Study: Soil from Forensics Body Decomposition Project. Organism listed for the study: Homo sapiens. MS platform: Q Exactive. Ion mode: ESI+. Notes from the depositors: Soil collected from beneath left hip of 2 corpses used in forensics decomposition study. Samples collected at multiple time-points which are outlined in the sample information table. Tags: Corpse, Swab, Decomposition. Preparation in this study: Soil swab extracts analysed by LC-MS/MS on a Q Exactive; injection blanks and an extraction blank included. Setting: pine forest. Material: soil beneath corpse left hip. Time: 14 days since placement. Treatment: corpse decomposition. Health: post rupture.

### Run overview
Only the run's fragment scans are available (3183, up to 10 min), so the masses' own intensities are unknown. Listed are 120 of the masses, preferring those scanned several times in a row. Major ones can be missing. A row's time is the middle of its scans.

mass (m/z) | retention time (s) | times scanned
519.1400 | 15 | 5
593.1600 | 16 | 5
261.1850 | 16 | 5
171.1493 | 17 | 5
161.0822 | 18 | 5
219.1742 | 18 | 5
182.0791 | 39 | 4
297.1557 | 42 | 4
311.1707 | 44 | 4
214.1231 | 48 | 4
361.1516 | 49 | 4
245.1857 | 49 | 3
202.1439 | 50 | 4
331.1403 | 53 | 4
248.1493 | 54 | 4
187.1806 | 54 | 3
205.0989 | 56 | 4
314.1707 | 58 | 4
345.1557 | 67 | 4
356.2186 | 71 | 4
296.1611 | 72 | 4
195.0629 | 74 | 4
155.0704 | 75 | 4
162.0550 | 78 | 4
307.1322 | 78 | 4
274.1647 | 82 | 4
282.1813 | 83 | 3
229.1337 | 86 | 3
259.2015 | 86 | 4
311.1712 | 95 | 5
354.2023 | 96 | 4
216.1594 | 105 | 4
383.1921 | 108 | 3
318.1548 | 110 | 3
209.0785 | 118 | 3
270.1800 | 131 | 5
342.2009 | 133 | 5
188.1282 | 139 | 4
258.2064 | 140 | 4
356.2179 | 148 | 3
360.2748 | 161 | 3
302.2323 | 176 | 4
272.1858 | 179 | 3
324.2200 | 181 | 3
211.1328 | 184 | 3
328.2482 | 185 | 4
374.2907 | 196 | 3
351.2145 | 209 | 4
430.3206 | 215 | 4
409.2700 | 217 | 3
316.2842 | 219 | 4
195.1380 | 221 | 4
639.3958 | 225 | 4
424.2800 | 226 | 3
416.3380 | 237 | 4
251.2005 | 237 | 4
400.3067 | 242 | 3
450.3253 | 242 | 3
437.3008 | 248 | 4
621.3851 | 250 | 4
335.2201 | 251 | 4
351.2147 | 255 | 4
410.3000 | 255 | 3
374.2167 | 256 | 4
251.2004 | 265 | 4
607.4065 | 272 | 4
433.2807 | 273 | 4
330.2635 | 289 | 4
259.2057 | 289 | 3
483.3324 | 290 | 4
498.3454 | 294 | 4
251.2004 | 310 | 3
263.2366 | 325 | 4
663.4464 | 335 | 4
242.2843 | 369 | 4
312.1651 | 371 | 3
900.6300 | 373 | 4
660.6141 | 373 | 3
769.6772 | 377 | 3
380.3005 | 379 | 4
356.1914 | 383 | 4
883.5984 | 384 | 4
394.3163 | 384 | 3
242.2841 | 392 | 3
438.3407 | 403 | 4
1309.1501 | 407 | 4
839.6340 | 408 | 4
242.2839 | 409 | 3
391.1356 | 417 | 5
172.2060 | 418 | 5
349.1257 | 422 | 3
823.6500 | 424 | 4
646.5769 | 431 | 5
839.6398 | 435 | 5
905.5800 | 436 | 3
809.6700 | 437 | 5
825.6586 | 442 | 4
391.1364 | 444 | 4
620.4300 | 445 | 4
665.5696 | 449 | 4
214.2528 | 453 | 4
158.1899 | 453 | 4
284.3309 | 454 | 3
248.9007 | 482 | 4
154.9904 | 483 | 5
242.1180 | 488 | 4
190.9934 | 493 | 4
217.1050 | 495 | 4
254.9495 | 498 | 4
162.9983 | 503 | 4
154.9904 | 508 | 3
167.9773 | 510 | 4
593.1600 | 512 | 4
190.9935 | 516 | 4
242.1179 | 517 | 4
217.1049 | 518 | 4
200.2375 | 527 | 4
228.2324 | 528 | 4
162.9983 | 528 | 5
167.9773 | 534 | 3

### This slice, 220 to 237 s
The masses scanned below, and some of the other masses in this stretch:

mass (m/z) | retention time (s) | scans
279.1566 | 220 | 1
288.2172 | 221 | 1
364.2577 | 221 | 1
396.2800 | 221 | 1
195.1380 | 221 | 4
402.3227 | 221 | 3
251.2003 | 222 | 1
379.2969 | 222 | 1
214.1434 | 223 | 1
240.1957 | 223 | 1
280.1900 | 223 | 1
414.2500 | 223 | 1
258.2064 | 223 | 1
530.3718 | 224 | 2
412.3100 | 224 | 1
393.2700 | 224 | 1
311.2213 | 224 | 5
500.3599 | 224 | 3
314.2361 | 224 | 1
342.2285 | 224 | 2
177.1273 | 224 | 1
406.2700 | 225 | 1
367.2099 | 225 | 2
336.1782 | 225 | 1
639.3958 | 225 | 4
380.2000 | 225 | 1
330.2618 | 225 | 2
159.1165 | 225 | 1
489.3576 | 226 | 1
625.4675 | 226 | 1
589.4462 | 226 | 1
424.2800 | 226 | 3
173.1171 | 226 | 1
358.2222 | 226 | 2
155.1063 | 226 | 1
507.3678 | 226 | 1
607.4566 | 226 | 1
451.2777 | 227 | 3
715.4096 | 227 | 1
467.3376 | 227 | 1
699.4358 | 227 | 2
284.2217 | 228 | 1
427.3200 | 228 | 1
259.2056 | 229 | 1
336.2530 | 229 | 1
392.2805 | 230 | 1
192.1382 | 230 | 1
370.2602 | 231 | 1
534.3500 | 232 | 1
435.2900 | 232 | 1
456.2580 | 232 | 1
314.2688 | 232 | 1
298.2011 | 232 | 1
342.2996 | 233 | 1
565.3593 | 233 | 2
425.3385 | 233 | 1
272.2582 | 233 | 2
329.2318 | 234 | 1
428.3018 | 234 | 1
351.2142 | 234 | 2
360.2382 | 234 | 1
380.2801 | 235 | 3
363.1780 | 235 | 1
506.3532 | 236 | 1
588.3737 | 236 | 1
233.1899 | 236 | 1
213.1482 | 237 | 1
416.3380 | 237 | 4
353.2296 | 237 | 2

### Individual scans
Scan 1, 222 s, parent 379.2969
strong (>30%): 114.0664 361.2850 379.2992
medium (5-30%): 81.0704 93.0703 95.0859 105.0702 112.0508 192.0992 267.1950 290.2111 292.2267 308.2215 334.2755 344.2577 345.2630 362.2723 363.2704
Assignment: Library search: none. No formula scored well. Losses from the precursor: CH3NO to 334.2755. Small ions: 114.0664 C4H8N3O+, 112.0508 C4H6N3O+, 105.0702 C8H9+, 95.0859 C7H11+, 93.0703 C7H9+, 81.0704 C6H9+.

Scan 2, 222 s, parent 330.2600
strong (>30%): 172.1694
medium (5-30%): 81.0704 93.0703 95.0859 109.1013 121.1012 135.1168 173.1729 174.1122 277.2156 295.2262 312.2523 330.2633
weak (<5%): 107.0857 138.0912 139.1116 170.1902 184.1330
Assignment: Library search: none. No formula scored well. Small ions: 109.1013 C8H13+, 95.0859 C7H11+, 93.0703 C7H9+, 81.0704 C6H9+.

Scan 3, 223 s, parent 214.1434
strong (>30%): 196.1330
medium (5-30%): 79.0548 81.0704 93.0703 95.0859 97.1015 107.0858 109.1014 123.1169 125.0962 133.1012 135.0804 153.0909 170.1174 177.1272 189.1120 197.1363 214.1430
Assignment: Composition C11H20NO3+; not identified further.
Annotated peaks:
79.0548: C6H7+ loss of C5H13NO3
81.0704: C6H9+ loss of C5H11NO3
93.0703: C7H9+ loss of C4H11NO3
95.0859: C7H11+ loss of C4H9NO3
97.1015: C7H13+ loss of C4H7NO3
107.0858: C8H11+ loss of C3H9NO3
109.1014: C8H13+ loss of C3H7NO3
123.1169: C9H15+ loss of C2H5NO3
135.0804: C9H11O+
153.0909: C9H13O2+ loss of C2H7NO
170.1174: C9H16NO2+ loss of C2H4O
196.1330: C11H18NO2+ loss of H2O
214.1430: precursor

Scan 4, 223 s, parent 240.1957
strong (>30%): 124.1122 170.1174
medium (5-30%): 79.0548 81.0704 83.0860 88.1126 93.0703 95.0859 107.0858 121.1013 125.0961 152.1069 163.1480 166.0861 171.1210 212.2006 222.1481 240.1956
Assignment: Composition C14H26NO2+; not identified further.
Annotated peaks:
79.0548: C6H7+ loss of C8H19NO2
81.0704: C6H9+ loss of C8H17NO2
83.0860: C6H11+ loss of C8H15NO2
88.1126: C5H14N+ loss of C9H12O2
93.0703: C7H9+ loss of C7H17NO2
95.0859: C7H11+ loss of C7H15NO2
107.0858: C8H11+ loss of C6H15NO2
124.1122: C8H14N+ loss of C6H12O2
152.1069: C9H14NO+ loss of C5H12O
163.1480: C12H19+ loss of C2H7NO2
170.1174: C9H16NO2+ loss of C5H10
212.2006: C13H26NO+ loss of CO
240.1956: precursor
Possible structures for C14H27NO3 [M+H-H2O]+ (probability):
9% 9-oxo-9-(pentylamino)nonanoic acid, CCCCCNC(=O)CCCCCCCC(=O)O
5% CCC(C)CNC(=O)CCCCCCCC(=O)O (in silico)
86% not listed

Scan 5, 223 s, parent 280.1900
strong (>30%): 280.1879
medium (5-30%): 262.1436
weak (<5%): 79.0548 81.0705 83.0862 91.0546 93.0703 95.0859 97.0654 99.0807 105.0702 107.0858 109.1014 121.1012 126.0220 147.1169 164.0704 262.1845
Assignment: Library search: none. No formula scored well. Small ions: 147.1169 C11H15+, 109.1014 C8H13+, 107.0858 C8H11+, 105.0702 C8H9+, 99.0807 C6H11O+, 97.0654 C6H9O+, 95.0859 C7H11+, 93.0703 C7H9+, 91.0546 C7H7+, 83.0862 C6H11+, 81.0705 C6H9+, 79.0548 C6H7+. Often a marker: 91.0546 (benzyl or tropylium); isomers are possible.

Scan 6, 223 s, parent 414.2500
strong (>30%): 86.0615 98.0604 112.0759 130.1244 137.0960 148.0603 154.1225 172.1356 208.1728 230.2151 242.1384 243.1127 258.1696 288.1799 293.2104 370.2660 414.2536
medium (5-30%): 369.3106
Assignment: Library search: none. No formula scored well. Small ions: 137.0960 C9H13O+, 112.0759 C6H10NO+, 98.0604 C5H8NO+.

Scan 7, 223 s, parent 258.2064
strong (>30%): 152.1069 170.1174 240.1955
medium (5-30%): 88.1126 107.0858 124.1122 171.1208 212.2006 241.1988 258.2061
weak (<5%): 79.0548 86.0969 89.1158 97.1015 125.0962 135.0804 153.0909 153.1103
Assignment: C14H28NO3+; most likely C14H27NO3 as [M+H]+. No structure assigned.
Annotated peaks:
88.1126: C5H14N+ loss of C9H14O3
107.0858: C8H11+
124.1122: C8H14N+ loss of C6H14O3
170.1174: C9H16NO2+ loss of C5H12O
212.2006: C13H26NO+ loss of CH2O2
240.1955: C14H26NO2+ loss of H2O
258.2061: precursor
Possible structures for C14H27NO3 [M+H]+ (probability):
26% 9-oxo-9-(pentylamino)nonanoic acid, CCCCCNC(=O)CCCCCCCC(=O)O
7% CCC(C)CNC(=O)CCCCCCCC(=O)O (in silico)
67% not listed

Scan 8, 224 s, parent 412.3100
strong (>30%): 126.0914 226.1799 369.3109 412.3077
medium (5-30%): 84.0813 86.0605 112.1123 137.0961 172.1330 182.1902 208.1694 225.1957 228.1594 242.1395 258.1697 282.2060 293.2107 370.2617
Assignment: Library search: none. No formula scored well. Small ions: 137.0961 C9H13O+, 126.0914 C7H12NO+, 112.1123 C7H14N+, 86.0605 C4H8NO+, 84.0813 C5H10N+. Often a marker: 84.0813 (lysine or pipecolate immonium); isomers are possible.

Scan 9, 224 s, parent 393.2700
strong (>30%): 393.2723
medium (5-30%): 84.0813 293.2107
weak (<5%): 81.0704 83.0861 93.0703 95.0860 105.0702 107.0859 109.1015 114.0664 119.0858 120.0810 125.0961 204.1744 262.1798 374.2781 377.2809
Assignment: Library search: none. Tentative formulas, best first: C17H37N4O6+ 0.18. Small ions: 120.0810 C8H10N+, 119.0858 C9H11+, 114.0664 C4H8N3O+, 109.1015 C8H13+, 107.0859 C8H11+, 105.0702 C8H9+, 95.0860 C7H11+, 93.0703 C7H9+, 84.0813 C5H10N+, 83.0861 C6H11+, 81.0704 C6H9+. Often a marker: 120.0810 (phenylalanine immonium), 84.0813 (lysine or pipecolate immonium); isomers are possible.

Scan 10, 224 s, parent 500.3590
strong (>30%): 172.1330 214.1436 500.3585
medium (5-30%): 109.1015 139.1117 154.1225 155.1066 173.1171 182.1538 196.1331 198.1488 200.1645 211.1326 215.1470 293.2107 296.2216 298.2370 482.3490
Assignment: Ion formula probably C27H50NO7+. This scan alone may not settle the call.
Annotated peaks:
109.1015: C8H13+
139.1117: C9H15O+
154.1225: C9H16NO+
155.1066: C9H15O2+
172.1330: C9H18NO2+
173.1171: C9H17O3+
182.1538: C11H20NO+
196.1331: C11H18NO2+
198.1488: C11H20NO2+
200.1645: C11H22NO2+
211.1326: C12H19O3+
214.1436: C11H20NO3+
293.2107: C18H29O3+
296.2216: C17H30NO3+
298.2370: C17H32NO3+
482.3490: C27H48NO6+ loss of H2O
500.3585: precursor

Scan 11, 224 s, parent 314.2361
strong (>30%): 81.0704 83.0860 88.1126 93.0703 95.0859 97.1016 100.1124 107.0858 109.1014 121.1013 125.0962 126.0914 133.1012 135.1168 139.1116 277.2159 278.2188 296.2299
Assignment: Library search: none. No formula scored well. Small ions: 135.1168 C10H15+, 109.1014 C8H13+, 107.0858 C8H11+, 100.1124 C6H14N+, 97.1016 C7H13+, 95.0859 C7H11+, 93.0703 C7H9+, 88.1126 C5H14N+, 83.0860 C6H11+, 81.0704 C6H9+.

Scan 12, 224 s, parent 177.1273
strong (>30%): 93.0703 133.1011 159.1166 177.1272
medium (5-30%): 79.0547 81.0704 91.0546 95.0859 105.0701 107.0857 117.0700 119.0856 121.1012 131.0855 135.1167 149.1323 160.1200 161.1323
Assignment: Composition C12H17O+; not identified further.
Annotated peaks:
79.0547: C6H7+ loss of C6H10O
81.0704: C6H9+ loss of C6H8O
91.0546: C7H7+ loss of C5H10O
93.0703: C7H9+ loss of C5H8O
95.0859: C7H11+ loss of C5H6O
105.0701: C8H9+ loss of C4H8O
107.0857: C8H11+ loss of C4H6O
117.0700: C9H9+ loss of C3H8O
119.0856: C9H11+ loss of C3H6O
131.0855: C10H11+ loss of C2H6O
135.1167: C10H15+ loss of C2H2O
149.1323: C11H17+ loss of CO
159.1166: C12H15+ loss of H2O
177.1272: precursor

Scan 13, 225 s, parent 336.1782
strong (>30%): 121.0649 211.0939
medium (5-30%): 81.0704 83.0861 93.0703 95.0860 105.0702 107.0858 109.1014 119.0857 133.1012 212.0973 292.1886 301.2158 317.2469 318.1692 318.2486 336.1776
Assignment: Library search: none. Tentative formulas, best first: C16H27NNaO5+ 0.31. Small ions: 121.0649 C8H9O+, 119.0857 C9H11+, 109.1014 C8H13+, 107.0858 C8H11+, 105.0702 C8H9+, 95.0860 C7H11+, 93.0703 C7H9+, 83.0861 C6H11+, 81.0704 C6H9+.

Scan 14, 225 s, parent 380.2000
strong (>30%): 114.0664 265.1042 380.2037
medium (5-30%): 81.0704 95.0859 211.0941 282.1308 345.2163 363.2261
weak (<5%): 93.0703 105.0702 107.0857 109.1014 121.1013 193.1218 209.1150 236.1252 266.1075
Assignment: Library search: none. Tentative formulas, best first: C19H30N3O3S+ 0.40. Small ions: 114.0664 C4H8N3O+, 95.0859 C7H11+, 93.0703 C7H9+, 81.0704 C6H9+.

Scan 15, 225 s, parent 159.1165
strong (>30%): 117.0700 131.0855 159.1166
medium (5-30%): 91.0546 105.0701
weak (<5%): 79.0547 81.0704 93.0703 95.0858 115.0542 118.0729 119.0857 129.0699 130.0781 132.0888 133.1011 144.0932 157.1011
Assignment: Composition C12H15+; not identified further.
Annotated peaks:
79.0547: C6H7+ loss of C6H8
81.0704: C6H9+ loss of C6H6
91.0546: C7H7+ loss of C5H8
93.0703: C7H9+ loss of C5H6
105.0701: C8H9+ loss of C4H6
117.0700: C9H9+ loss of C3H6
119.0857: C9H11+ loss of C3H4
131.0855: C10H11+ loss of C2H4
159.1166: precursor

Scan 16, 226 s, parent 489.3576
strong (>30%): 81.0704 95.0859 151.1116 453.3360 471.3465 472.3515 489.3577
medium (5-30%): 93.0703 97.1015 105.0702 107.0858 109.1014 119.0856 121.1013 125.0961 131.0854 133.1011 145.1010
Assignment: Composition C30H49O5+; not identified further.
Annotated peaks:
81.0704: C6H9+
93.0703: C7H9+
95.0859: C7H11+
97.1015: C7H13+
105.0702: C8H9+
107.0858: C8H11+
109.1014: C8H13+
119.0856: C9H11+
131.0854: C10H11+
145.1010: C11H13+
151.1116: C10H15O+
453.3360: C30H45O3+ loss of 2 H2O
471.3465: C30H47O4+ loss of H2O
489.3577: precursor

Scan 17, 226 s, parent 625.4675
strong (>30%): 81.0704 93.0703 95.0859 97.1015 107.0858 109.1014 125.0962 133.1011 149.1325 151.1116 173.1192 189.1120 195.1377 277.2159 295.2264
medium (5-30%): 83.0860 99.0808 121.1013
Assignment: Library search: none. Tentative formulas, best first: C36H65O8+ 0.88. The first would be C36H64O8 as [M+H]+. Assuming C36H65O8+: fragment formulas: 295.2264 C18H31O3+, 277.2159 C18H29O2+, 195.1377 C12H19O2+, 189.1120 C9H17O4+, 151.1116 C10H15O+, 149.1325 C11H17+, 109.1014 C8H13+, 107.0858 C8H11+, 99.0808 C6H11O+, 97.1015 C7H13+, 95.0859 C7H11+, 93.0703 C7H9+, 83.0860 C6H11+, 81.0704 C6H9+.

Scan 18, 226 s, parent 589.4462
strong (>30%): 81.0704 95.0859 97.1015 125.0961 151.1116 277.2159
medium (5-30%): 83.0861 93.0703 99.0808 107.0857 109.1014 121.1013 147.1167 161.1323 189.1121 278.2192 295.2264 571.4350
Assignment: Composition C36H61O6+; not identified further.
Annotated peaks:
81.0704: C6H9+
83.0861: C6H11+
93.0703: C7H9+
95.0859: C7H11+
97.1015: C7H13+
99.0808: C6H11O+
107.0857: C8H11+
109.1014: C8H13+
147.1167: C11H15+
151.1116: C10H15O+
161.1323: C12H17+
189.1121: C9H17O4+
277.2159: C18H29O2+
295.2264: C18H31O3+
571.4350: C36H59O5+ loss of H2O

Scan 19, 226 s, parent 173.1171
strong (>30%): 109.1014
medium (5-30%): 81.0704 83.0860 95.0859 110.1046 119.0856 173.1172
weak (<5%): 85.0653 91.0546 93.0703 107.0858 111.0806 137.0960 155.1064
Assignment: Composition C9H17O3+; not identified further. This scan alone may not settle the call.
Annotated peaks:
81.0704: C6H9+ loss of C3H8O3
83.0860: C6H11+ loss of C3H6O3
91.0546: C7H7+
95.0859: C7H11+ loss of C2H6O3
109.1014: C8H13+ loss of CH2O2 + H2O
119.0856: C9H11+ loss of 3 H2O
155.1064: C9H15O2+ loss of H2O
173.1172: precursor

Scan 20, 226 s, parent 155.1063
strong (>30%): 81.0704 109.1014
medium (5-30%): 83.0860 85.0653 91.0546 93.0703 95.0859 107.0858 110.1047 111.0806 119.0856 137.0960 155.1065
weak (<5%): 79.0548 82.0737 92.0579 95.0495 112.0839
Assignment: Composition C9H15O2+; not identified further.
Annotated peaks:
79.0548: C6H7+ loss of C3H8O2
81.0704: C6H9+ loss of C3H6O2
83.0860: C6H11+ loss of C3H4O2
85.0653: C5H9O+ loss of C4H6O
91.0546: C7H7+
93.0703: C7H9+ loss of C2H6O2
95.0859: C7H11+ loss of C2H4O2
107.0858: C8H11+ loss of CH4O2
109.1014: C8H13+ loss of CH2O2
111.0806: C7H11O+ loss of C2H4O
119.0856: C9H11+ loss of 2 H2O
137.0960: C9H13O+ loss of H2O
155.1065: precursor

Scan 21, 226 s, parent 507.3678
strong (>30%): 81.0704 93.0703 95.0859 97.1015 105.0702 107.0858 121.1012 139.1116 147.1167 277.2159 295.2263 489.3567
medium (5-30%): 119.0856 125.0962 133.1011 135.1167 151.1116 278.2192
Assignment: Composition C30H51O6+; not identified further.
Annotated peaks:
81.0704: C6H9+
93.0703: C7H9+
95.0859: C7H11+
97.1015: C7H13+
105.0702: C8H9+
107.0858: C8H11+
119.0856: C9H11+
135.1167: C10H15+
139.1116: C9H15O+
147.1167: C11H15+
151.1116: C10H15O+
277.2159: C18H29O2+
295.2263: C18H31O3+
489.3567: C30H49O5+ loss of H2O

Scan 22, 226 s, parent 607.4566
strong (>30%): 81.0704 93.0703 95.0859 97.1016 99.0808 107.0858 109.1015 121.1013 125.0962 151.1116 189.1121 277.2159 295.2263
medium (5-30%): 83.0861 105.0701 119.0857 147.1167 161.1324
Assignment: Ion formula probably C36H63O7+. This ion alone may not settle the call.
Annotated peaks:
81.0704: C6H9+
83.0861: C6H11+
93.0703: C7H9+
95.0859: C7H11+
97.1016: C7H13+
99.0808: C6H11O+
105.0701: C8H9+
107.0858: C8H11+
109.1015: C8H13+
119.0857: C9H11+
147.1167: C11H15+
151.1116: C10H15O+
161.1324: C12H17+
189.1121: C9H17O4+
277.2159: C18H29O2+
295.2263: C18H31O3+

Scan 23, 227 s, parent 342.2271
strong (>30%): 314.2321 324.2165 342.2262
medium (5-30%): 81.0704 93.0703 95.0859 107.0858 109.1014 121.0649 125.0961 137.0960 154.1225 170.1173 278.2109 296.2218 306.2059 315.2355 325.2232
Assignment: Composition C18H32NO5+; not identified further.
Annotated peaks:
81.0704: C6H9+
93.0703: C7H9+
95.0859: C7H11+
107.0858: C8H11+
109.1014: C8H13+
121.0649: C8H9O+
137.0960: C9H13O+
154.1225: C9H16NO+ loss of C9H16O4
170.1173: C9H16NO2+ loss of C9H16O3
278.2109: C17H28NO2+ loss of CH2O2 + H2O
296.2218: C17H30NO3+ loss of CH2O2
306.2059: C18H28NO3+ loss of 2 H2O
314.2321: C17H32NO4+ loss of CO
324.2165: C18H30NO4+ loss of H2O
342.2262: precursor

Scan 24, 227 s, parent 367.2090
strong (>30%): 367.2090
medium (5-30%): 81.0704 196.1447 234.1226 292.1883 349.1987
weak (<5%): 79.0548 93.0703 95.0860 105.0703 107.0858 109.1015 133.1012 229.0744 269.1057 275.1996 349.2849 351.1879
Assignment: Ion formula probably C18H32NaO6+.
Annotated peaks:
79.0548: C6H7+
81.0704: C6H9+
93.0703: C7H9+
95.0860: C7H11+
105.0703: C8H9+
107.0858: C8H11+
109.1015: C8H13+
275.1996: C16H28NaO2+ loss of C2H4O4
349.1987: C18H30NaO5+ loss of H2O
367.2090: precursor

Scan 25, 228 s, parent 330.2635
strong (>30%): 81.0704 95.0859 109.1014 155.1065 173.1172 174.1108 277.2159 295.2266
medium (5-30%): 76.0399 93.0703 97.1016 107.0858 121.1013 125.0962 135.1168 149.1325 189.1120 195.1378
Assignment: C18H36NO4+; most likely C18H32O4 as [M+NH4]+. No structure assigned.
Annotated peaks:
81.0704: C6H9+
93.0703: C7H9+
95.0859: C7H11+
97.1016: C7H13+
107.0858: C8H11+
109.1014: C8H13+
135.1168: C10H15+
149.1325: C11H17+
155.1065: C9H15O2+ loss of C9H21NO2
173.1172: C9H17O3+ loss of C9H19NO
189.1120: C9H17O4+ loss of C9H19N
277.2159: C18H29O2+ loss of 2 H2O + NH3
295.2266: C18H31O3+ loss of H2O + NH3

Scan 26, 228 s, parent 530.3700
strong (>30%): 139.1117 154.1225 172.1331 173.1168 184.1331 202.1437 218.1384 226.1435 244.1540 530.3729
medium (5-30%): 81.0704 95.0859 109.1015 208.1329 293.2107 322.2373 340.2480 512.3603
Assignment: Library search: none. Tentative formulas, best first: C28H52NO8+ 0.60. The first would be C28H51NO8 as [M+H]+. Assuming C28H52NO8+: assigned product ions: 512.3603 C28H50NO7+, 340.2480 C19H34NO4+, 322.2373 C19H32NO3+, 293.2107 C18H29O3+, 244.1540 C12H22NO4+, 226.1435 C12H20NO3+, 218.1384 C10H20NO4+, 208.1329 C12H18NO2+, 202.1437 C10H20NO3+, 184.1331 C10H18NO2+, 173.1168 C9H17O3+, 172.1331 C9H18NO2+, 154.1225 C9H16NO+, 139.1117 C9H15O+, 109.1015 C8H13+, 95.0859 C7H11+, 81.0704 C6H9+. Losses from the precursor: H2O to 512.3603.

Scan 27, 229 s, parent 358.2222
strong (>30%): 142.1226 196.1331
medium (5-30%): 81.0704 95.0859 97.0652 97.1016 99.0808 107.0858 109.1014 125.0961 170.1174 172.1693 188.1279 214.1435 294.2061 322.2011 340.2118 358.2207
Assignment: C18H32NO6+; most likely C18H31NO6 as [M+H]+. No structure assigned.
Annotated peaks:
81.0704: C6H9+
95.0859: C7H11+
97.0652: C6H9O+
97.1016: C7H13+
99.0808: C6H11O+
107.0858: C8H11+
109.1014: C8H13+
142.1226: C8H16NO+
170.1174: C9H16NO2+ loss of C9H16O4
172.1693: C10H22NO+ loss of C8H10O5
188.1279: C9H18NO3+ loss of C9H14O3
196.1331: C11H18NO2+ loss of C7H14O4
214.1435: C11H20NO3+ loss of C7H12O3
294.2061: C17H28NO3+ loss of CH2O2 + H2O
322.2011: C18H28NO4+ loss of 2 H2O
340.2118: C18H30NO5+ loss of H2O
358.2207: precursor

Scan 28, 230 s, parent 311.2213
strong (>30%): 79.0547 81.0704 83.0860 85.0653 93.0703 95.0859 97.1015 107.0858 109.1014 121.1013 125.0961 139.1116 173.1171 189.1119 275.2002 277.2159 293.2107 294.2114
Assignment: Composition C18H31O4+; not identified further.
Annotated peaks:
79.0547: C6H7+
81.0704: C6H9+
83.0860: C6H11+
85.0653: C5H9O+
93.0703: C7H9+
95.0859: C7H11+
97.1015: C7H13+
107.0858: C8H11+
109.1014: C8H13+
139.1116: C9H15O+ loss of C9H16O3
173.1171: C9H17O3+ loss of C9H14O
189.1119: C9H17O4+ loss of C9H14
275.2002: C18H27O2+ loss of 2 H2O
293.2107: C18H29O3+ loss of H2O

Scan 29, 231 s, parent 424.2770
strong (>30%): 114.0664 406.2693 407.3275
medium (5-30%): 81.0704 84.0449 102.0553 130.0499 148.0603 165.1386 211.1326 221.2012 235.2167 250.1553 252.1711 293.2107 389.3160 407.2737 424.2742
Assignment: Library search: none. No formula scored well. Small ions: 165.1386 C10H17N2+, 130.0499 C5H8NO3+, 114.0664 C4H8N3O+, 102.0553 C4H8NO2+, 84.0449 C4H6NO+, 81.0704 C6H9+.

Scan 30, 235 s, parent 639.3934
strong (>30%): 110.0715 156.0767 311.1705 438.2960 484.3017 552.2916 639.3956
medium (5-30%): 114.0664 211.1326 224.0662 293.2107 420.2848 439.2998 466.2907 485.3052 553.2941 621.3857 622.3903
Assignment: Ion C34H49F2N8O2+; neutral C34H48F2N8O2, RDBE 14; structure open.
Annotated peaks:
110.0715: C5H8N3+
114.0664: C4H8N3O+
156.0767: C6H10N3O2+
293.2107: C11H26FN6O2+
311.1705: C17H23F2NO2+•
420.2848: C26H38F2O2+•
438.2960: C29H38F2N+
552.2916: C29H36F2N7O2+ loss of C5H13N
621.3857: C34H47F2N8O+ loss of H2O
622.3903: C34H48F2N8O+•
639.3956: precursor

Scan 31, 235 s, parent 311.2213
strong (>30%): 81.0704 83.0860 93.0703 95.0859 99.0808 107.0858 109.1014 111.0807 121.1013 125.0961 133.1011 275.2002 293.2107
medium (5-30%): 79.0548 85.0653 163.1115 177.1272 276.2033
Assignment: Composition C18H31O4+; not identified further.
Annotated peaks:
79.0548: C6H7+
81.0704: C6H9+
83.0860: C6H11+
85.0653: C5H9O+
93.0703: C7H9+
95.0859: C7H11+
99.0808: C6H11O+
107.0858: C8H11+
109.1014: C8H13+
111.0807: C7H11O+
163.1115: C11H15O+ loss of C7H16O3
177.1272: C12H17O+ loss of C6H14O3
275.2002: C18H27O2+ loss of 2 H2O
293.2107: C18H29O3+ loss of H2O

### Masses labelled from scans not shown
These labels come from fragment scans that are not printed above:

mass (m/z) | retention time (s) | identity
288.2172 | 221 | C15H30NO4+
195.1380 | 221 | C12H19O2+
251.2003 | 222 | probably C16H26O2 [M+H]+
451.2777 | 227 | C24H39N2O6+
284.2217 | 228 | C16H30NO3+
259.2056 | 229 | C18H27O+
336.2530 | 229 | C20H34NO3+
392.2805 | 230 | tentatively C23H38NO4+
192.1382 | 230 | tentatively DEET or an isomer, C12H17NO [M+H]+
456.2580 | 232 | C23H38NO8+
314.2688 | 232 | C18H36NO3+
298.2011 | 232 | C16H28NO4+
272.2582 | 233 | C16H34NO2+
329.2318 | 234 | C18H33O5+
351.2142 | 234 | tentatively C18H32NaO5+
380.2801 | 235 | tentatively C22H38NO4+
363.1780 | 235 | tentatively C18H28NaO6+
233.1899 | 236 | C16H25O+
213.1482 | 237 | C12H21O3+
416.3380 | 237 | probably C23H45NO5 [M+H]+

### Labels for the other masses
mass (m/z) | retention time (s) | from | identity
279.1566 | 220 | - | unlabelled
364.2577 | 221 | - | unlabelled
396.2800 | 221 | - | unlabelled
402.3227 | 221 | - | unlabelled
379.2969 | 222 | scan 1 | unlabelled
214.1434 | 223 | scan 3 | C11H20NO3+
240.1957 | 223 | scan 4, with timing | probably [M+H-H2O]+ of the molecule that gives 258.2064 (C14H27NO3)
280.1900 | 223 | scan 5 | unlabelled
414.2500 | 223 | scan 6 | unlabelled
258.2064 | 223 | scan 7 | probably C14H27NO3 [M+H]+
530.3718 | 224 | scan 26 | unlabelled
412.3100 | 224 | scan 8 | unlabelled
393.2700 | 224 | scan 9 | unlabelled
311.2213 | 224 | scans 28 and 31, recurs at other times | C18H31O4+ (perhaps background, or a peak's tail)
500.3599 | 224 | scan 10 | tentatively C27H50NO7+
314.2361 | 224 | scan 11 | unlabelled
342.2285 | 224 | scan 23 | C18H32NO5+
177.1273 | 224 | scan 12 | C12H17O+
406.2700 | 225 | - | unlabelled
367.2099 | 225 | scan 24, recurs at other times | tentatively C18H32NaO6+ (perhaps background, or a peak's tail)
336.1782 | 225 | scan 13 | unlabelled
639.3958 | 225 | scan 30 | C34H49F2N8O2+
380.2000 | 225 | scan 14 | unlabelled
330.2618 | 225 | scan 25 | probably C18H32O4 [M+NH4]+
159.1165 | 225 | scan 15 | C12H15+
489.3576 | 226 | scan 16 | C30H49O5+
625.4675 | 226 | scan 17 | unlabelled
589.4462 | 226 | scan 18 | C36H61O6+
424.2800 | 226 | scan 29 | unlabelled
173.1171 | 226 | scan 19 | probably C9H17O3+
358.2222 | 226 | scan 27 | probably C18H31NO6 [M+H]+
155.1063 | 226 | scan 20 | C9H15O2+
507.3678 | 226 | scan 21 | C30H51O6+
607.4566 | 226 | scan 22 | tentatively C36H63O7+
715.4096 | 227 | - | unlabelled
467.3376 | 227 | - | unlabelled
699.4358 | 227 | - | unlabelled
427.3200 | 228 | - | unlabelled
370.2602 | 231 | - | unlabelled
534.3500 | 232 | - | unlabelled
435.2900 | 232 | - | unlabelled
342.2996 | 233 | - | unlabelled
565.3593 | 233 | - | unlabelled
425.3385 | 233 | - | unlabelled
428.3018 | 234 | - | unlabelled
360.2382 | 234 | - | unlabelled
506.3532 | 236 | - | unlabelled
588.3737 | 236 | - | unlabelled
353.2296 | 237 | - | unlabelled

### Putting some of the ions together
- At 223 s, 2 masses probably come from one molecule, C14H27NO3: 258.2064 [M+H]+ and 240.1957 [M+H-H2O]+.